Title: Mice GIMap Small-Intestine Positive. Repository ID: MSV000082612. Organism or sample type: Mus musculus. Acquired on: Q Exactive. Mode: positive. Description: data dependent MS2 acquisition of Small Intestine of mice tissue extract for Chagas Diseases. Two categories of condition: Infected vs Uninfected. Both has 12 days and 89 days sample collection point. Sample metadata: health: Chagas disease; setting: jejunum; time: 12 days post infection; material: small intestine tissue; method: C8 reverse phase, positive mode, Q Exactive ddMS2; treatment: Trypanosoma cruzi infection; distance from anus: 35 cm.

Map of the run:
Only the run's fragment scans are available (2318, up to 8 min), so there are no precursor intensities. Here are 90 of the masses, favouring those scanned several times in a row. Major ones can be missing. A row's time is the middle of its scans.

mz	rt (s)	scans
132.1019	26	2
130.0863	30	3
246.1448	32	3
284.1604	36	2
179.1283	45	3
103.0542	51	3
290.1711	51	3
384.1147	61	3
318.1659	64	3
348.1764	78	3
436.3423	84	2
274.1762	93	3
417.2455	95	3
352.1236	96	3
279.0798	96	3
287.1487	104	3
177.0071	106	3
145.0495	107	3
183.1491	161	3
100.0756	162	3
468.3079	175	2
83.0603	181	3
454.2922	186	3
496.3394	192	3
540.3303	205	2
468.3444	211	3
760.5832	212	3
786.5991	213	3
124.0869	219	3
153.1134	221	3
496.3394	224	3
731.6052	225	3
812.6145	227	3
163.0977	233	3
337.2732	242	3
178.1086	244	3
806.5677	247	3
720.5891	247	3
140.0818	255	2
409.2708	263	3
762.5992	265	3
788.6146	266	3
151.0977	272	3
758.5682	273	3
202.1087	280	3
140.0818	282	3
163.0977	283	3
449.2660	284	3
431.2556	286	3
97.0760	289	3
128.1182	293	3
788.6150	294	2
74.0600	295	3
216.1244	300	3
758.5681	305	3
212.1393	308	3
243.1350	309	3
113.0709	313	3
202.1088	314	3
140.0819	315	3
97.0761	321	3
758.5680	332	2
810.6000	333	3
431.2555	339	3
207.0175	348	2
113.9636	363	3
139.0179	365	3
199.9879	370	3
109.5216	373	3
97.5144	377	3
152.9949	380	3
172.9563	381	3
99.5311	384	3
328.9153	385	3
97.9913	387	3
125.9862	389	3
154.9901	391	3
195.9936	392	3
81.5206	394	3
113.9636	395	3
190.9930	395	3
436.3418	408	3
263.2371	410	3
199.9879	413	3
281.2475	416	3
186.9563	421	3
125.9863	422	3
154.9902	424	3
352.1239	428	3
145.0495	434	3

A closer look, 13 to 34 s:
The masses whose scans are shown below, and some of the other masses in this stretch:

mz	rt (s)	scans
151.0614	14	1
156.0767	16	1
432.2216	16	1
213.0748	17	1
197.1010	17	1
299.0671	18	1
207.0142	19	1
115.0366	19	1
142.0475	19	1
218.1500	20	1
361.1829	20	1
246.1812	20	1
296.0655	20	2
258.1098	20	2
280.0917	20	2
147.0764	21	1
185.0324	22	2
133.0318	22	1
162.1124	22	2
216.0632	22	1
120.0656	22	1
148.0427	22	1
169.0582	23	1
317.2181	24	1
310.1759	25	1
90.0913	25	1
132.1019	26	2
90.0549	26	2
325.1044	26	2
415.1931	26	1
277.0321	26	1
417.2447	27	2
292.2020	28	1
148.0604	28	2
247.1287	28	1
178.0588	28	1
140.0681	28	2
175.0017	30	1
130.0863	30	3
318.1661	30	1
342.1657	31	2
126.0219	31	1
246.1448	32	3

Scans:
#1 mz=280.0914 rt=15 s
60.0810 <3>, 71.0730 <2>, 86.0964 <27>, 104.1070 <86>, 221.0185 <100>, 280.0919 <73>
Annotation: Putatively Glycero-3-phosphocholine (C8H20NO6P, [M+Na]+): [O-]P(=O)(OCC[N+](C)(C)C)OCC(O)CO Isomers are not excluded. Compound class: Lipids and lipid-like molecules > Glycerophospholipids.
Peak assignments:
60.0810 = C3H10N+ protonated trimethylamine
86.0964 = C5H12N+
104.1070 = C5H14NO+ choline
221.0185 = C5H11NaO6P+ (piece *CCOP(=O)([O-])OCC(O)CO)
280.0919 = precursor

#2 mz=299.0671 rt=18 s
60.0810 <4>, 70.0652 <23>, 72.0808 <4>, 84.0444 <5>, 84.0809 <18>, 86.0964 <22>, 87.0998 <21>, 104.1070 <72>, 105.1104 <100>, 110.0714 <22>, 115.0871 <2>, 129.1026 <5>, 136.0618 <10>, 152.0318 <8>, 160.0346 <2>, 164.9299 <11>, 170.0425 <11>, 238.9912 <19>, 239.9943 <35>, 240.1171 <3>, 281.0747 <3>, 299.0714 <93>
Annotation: Losses from the precursor: C3H9N to 239.9943. Small ions: 136.0618 C5H6N5+, 110.0714 C5H8N3+, 86.0964 C5H12N+, 84.0809 C5H10N+, 70.0652 C4H8N+. Commonly read as 110.0714 (histidine immonium), 86.0964 (leucine or isoleucine immonium), 84.0809 (lysine or pipecolate immonium), though other structures fit.

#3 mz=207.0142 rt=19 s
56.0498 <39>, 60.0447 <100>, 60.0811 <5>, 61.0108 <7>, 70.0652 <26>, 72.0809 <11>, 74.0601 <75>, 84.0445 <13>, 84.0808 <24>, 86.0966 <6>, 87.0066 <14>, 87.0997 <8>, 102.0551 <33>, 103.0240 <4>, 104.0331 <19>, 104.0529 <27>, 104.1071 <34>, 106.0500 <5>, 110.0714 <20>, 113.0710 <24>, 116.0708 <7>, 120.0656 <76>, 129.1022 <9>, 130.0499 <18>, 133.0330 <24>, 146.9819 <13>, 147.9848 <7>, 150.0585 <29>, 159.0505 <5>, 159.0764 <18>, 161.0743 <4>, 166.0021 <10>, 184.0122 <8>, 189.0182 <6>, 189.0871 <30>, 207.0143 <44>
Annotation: Unknown.

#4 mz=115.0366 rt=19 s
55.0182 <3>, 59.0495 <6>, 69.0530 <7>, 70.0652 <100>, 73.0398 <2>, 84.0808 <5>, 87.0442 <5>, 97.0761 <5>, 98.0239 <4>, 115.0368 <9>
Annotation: Small ions: 59.0495 C3H7O+.

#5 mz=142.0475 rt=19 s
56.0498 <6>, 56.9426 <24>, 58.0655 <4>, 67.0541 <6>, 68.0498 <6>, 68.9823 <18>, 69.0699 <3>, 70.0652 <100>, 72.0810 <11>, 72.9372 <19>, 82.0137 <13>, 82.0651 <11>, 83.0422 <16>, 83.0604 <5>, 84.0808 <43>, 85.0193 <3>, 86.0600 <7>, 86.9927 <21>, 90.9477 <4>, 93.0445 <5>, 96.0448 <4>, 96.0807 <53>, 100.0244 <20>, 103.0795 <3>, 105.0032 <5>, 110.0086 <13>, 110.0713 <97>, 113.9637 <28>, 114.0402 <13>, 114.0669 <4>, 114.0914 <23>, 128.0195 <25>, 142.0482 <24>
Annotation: Best ion formula, uncertain: C4H9NNaO3+. This scan alone may not settle the call. Much of the strong signal is not assigned to this ion.

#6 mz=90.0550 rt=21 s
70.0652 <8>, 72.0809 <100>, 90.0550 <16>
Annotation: Ion formula C3H8NO2+; adduct and structure open. Much of the strong signal is not assigned to this ion.

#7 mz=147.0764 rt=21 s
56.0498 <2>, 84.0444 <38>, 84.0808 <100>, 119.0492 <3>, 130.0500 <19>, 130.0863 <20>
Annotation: Ion formula C5H11N2O3+; adduct and structure open.

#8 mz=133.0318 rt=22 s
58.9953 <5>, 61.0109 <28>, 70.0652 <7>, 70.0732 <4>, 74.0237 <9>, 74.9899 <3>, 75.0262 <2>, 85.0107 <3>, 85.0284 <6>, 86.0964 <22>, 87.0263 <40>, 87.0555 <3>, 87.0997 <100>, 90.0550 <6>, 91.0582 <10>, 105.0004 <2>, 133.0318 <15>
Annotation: Losses from the precursor: CH2O2 to 87.0263. Small ions: 85.0284 C4H5O2+.

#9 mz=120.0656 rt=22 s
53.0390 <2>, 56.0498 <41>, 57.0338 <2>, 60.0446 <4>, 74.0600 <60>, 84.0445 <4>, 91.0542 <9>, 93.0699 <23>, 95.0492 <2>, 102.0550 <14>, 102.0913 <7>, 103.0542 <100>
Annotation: C4H10NO3+; most likely C4H9NO3 as [M+H]+. No structure assigned.

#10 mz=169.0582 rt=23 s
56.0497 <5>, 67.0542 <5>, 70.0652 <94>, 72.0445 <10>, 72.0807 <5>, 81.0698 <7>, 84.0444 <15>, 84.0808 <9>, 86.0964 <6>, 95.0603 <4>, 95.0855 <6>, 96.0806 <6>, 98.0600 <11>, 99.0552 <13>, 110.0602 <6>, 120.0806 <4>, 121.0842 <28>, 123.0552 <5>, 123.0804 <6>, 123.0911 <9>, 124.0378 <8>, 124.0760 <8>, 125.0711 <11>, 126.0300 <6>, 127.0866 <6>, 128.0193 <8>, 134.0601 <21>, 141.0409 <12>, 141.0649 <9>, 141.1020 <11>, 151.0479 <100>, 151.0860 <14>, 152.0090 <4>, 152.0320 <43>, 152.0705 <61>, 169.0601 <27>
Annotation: [M+Na]+ of C5H10N2O3; best candidate, uncertain: Glutamine, NC(=O)CCC(N)C(=O)O.
Peak assignments:
56.0497 = C3H6N+
67.0542 = C5H7+
70.0652 = C4H8N+ loss of CH2NNaO3
72.0445 = C3H6NO+ loss of C2H4NNaO2
72.0807 = C4H10N+ loss of CNNaO3
84.0444 = C4H6NO+ loss of CH4NNaO2
98.0600 = C5H8NO+ loss of H2NNaO2
99.0552 = C4H7N2O+ loss of CH3NaO2
124.0378 = C4H7NNaO2+ loss of CH3NO
151.0479 = C5H8N2NaO2+ loss of H2O
152.0320 = C5H7NNaO3+ loss of NH3
169.0601 = precursor
Candidates for C5H10N2O3 [M+Na]+, with the chance of each:
Glutamine, NC(=O)CCC(N)C(=O)O: 53%
Isoglutamine, NC(=O)C(N)CCC(=O)O: 5%
none of these: 42%

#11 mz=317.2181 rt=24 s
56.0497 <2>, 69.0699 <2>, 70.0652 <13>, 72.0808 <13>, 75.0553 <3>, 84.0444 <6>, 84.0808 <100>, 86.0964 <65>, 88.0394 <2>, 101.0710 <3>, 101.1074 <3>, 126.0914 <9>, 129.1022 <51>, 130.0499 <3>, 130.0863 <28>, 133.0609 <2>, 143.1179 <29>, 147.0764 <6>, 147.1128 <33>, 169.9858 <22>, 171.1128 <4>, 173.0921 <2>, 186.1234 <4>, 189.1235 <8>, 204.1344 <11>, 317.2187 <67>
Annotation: C14H29N4O4+; most likely C14H28N4O4 as [M+H]+. No structure assigned. Likely class: Polypeptides.
Peak assignments:
70.0652 = C4H8N+
72.0808 = C4H10N+
84.0444 = C4H6NO+
84.0808 = C5H10N+
86.0964 = C5H12N+
126.0914 = C7H12NO+
129.1022 = C6H13N2O+
130.0863 = C6H12NO2+
143.1179 = C7H15N2O+
147.0764 = C5H11N2O3+
147.1128 = C6H15N2O2+
171.1128 = C8H15N2O2+
189.1235 = C8H17N2O3+
204.1344 = C8H18N3O3+
317.2187 = precursor
Candidates for C14H28N4O4 [M+H]+, with the chance of each:
leucylglycyllysine, CC(C)CC(N)C(=O)NCC(=O)NC(CCCCN)C(=O)O: 9%
isoleucylglycyllysine, CCC(C)C(N)C(=O)NCC(=O)NC(CCCCN)C(=O)O: 7%
glycylisoleucyllysine, CCC(C)C(NC(=O)CN)C(=O)NC(CCCCN)C(=O)O: 4%
none of these: 80%

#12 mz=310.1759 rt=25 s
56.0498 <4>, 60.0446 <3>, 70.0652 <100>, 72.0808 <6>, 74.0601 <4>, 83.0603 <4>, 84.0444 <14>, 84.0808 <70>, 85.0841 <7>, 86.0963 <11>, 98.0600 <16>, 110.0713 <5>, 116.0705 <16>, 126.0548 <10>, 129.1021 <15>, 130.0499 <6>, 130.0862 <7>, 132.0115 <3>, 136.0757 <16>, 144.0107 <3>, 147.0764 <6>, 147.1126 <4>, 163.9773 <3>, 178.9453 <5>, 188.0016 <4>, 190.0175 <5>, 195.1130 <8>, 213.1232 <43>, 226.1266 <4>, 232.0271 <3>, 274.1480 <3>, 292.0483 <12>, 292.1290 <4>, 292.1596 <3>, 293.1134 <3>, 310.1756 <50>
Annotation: Tentatively Pro-Pro-Pro, O=C(O)C1CCCN1C(=O)C1CCCN1C(=O)C1CCCN1 or a related isomer (C15H23N3O4, [M+H]+). Likely class: Polypeptides.
Peak assignments:
56.0498 = C3H6N+
70.0652 = C4H8N+
72.0808 = C4H10N+
83.0603 = C4H7N2+
84.0444 = C4H6NO+
84.0808 = C5H10N+
86.0963 = C5H12N+
98.0600 = C5H8NO+
110.0713 = C5H8N3+
116.0705 = C5H10NO2+
126.0548 = C6H8NO2+
129.1021 = C6H13N2O+
130.0499 = C5H8NO3+
130.0862 = C6H12NO2+
136.0757 = C8H10NO+
147.0764 = C5H11N2O3+
147.1126 = C6H15N2O2+
195.1130 = C10H15N2O2+
213.1232 = C10H17N2O3+ loss of C5H7NO
310.1756 = precursor

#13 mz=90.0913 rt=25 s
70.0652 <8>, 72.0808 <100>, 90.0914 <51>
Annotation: Tentatively Dimethylethanolamine, CN(C)CCO or a related isomer (C4H11NO, [M+H]+). Likely class: Organonitrogen compounds.
Peak assignments:
72.0808 = C4H10N+ loss of H2O
90.0914 = precursor
Candidates for C4H11NO [M+H]+, with the chance of each:
Dimethylethanolamine, CN(C)CCO: 45%
none of these: 55%

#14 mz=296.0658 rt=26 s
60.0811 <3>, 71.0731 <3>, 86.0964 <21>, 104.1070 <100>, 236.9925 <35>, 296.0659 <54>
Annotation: Elutes with scan 1, and together they fit one molecule, C8H20NO6P, as [M+Na]+ there and [M+K]+ here. Likely Glycero-3-phosphocholine, C[N+](C)(C)CCOP(=O)([O-])OCC(O)CO (C8H20NO6P, [M+K]+). Likely class: Glycerophospholipids.
Peak assignments:
86.0964 = C5H12N+
104.1070 = C5H14NO+ choline
236.9925 = C5H11KO6P+ (piece *CCOP(=O)([O-])OCC(O)CO)
296.0659 = precursor
Candidates for C8H20NO6P [M+K]+, with the chance of each:
Glycero-3-phosphocholine, C[N+](C)(C)CCOP(=O)([O-])OCC(O)CO: 87%
none of these: 13%

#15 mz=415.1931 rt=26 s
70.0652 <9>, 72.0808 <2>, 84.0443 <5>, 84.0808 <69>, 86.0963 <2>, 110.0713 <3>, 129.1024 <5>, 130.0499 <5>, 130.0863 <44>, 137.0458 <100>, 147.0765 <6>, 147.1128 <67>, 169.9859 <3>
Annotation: Tentative formulas, best first: C16H27N6O7+ 0.50. If right, neutral C16H26N6O7, [M+H]+. Under C16H27N6O7+: fragment formulas: 147.1128 C6H15N2O2+, 147.0765 C5H11N2O3+, 137.0458 C5H5N4O+, 130.0863 C6H12NO2+, 130.0499 C5H8NO3+, 129.1024 C6H13N2O+, 84.0808 C5H10N+, 84.0443 C4H6NO+, 70.0652 C4H8N+.

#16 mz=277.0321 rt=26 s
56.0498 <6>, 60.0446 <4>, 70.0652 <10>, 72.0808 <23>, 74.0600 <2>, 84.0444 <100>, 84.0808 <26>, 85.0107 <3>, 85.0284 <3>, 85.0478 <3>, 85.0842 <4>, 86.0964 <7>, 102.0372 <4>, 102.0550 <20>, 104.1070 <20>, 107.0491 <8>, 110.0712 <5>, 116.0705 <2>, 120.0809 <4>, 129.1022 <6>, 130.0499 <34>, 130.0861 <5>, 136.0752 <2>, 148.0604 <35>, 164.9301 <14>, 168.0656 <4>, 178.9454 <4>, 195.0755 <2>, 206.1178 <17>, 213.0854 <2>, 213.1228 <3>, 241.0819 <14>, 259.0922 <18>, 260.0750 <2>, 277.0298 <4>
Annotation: Reads as inorganic or metal-containing ion. This scan alone may not settle the call.

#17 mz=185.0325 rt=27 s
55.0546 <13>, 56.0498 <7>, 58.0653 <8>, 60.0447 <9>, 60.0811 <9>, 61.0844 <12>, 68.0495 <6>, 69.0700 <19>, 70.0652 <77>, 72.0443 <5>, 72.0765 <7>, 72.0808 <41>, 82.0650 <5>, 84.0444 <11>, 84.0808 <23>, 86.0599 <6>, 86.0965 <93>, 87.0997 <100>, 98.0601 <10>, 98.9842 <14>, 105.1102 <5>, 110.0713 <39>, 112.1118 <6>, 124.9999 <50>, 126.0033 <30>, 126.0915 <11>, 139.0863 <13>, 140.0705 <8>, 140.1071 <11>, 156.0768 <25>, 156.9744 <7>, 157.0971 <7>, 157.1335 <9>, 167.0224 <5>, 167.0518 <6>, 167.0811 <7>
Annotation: Elutes with scan 10, and together they fit one molecule, C5H10N2O3, as [M+Na]+ there and [M+K]+ here. So this ion is probably C5H10KN2O3+.

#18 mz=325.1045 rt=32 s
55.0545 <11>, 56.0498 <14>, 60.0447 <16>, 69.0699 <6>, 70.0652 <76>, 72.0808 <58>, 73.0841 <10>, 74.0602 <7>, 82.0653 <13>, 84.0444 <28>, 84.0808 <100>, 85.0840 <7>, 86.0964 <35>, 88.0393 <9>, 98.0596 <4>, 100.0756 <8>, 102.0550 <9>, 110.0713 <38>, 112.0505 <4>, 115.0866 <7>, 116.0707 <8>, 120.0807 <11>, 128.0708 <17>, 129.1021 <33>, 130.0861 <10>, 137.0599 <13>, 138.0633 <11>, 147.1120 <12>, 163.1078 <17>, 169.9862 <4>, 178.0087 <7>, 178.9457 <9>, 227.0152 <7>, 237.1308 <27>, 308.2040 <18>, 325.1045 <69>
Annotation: Tentative formulas, best first: C15H13N6O3+ 0.33. Small ions: 137.0599 C8H9O2+, 130.0861 C6H12NO2+, 129.1021 C6H13N2O+, 128.0708 C6H10NO2+, 120.0807 C8H10N+, 116.0707 C5H10NO2+, 115.0866 C5H11N2O+, 110.0713 C5H8N3+, 102.0550 C4H8NO2+, 100.0756 C5H10NO+, 88.0393 C3H6NO2+, 86.0964 C5H12N+, 84.0808 C5H10N+, 84.0444 C4H6NO+, 82.0653 C5H8N+, 74.0602 C3H8NO+, 72.0808 C4H10N+, 70.0652 C4H8N+, 69.0699 C5H9+, 60.0447 C2H6NO+, 56.0498 C3H6N+, 55.0545 C4H7+. Commonly read as 110.0713 (histidine immonium), 86.0964 (leucine or isoleucine immonium), 84.0808 (lysine or pipecolate immonium), though other structures fit.

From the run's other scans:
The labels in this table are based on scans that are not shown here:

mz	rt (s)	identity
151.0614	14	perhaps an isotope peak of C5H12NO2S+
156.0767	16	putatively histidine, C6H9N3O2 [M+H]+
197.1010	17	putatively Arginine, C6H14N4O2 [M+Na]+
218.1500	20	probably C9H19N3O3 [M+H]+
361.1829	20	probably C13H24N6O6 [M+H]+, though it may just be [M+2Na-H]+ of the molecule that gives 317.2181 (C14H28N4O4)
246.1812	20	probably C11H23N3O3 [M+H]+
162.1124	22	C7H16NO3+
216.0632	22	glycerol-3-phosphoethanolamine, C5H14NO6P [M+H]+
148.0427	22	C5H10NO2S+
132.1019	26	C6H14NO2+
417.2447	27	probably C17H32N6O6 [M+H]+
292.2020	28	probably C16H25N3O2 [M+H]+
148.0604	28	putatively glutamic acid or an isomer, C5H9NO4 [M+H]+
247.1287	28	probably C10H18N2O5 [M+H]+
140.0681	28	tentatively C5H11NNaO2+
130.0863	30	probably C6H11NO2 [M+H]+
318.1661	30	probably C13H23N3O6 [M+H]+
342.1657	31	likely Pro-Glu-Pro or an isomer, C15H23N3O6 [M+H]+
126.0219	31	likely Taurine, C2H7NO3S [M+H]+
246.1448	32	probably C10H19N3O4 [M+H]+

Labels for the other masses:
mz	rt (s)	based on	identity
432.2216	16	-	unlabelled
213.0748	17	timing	probably [M+K]+ of the molecule that gives 197.1010 (putatively Arginine)
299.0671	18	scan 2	unlabelled
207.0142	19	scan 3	unlabelled
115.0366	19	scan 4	unlabelled
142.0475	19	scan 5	tentatively C4H9NNaO3+ (the spectrum may be mixed)
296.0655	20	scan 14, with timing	probably [M+K]+ of the molecule that gives 280.0917 (putatively Glycero-3-phosphocholine)
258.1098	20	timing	probably [M+H]+ of the molecule that gives 280.0917 (putatively Glycero-3-phosphocholine)
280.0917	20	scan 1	putatively Glycero-3-phosphocholine, C8H20NO6P [M+Na]+
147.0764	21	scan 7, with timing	probably [M+H]+ of the molecule that gives 169.0582 (tentatively Glutamine)
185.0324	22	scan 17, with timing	probably [M+K]+ of the molecule that gives 169.0582 (tentatively Glutamine)
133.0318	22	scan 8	unlabelled
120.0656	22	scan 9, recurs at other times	probably C4H9NO3 [M+H]+ (perhaps background, or a peak's tail)
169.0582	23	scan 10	tentatively Glutamine, C5H10N2O3 [M+Na]+
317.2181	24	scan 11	probably C14H28N4O4 [M+H]+
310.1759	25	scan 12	tentatively Pro-Pro-Pro or an isomer, C15H23N3O4 [M+H]+
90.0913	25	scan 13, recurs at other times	tentatively Dimethylethanolamine or an isomer, C4H11NO [M+H]+ (perhaps background, or a peak's tail)
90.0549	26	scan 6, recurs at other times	probably C3H8NO2+ (the spectrum may be mixed) (perhaps background, or a peak's tail)
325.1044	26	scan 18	unlabelled
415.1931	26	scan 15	unlabelled
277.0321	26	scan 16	probably an inorganic or metal-containing ion
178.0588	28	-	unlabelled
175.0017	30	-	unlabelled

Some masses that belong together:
- At 17 s, 2 masses probably come from one molecule, putatively Arginine (C6H14N4O2): 197.1010 [M+Na]+ and 213.0748 [M+K]+.
- At 20 s, 3 masses probably come from one molecule, putatively Glycero-3-phosphocholine (C8H20NO6P): 280.0917 [M+Na]+, 258.1098 [M+H]+ and 296.0655 [M+K]+.
- At 23 s, 3 masses probably come from one molecule, tentatively Glutamine (C5H10N2O3): 169.0582 [M+Na]+, 147.0764 [M+H]+ and 185.0324 [M+K]+.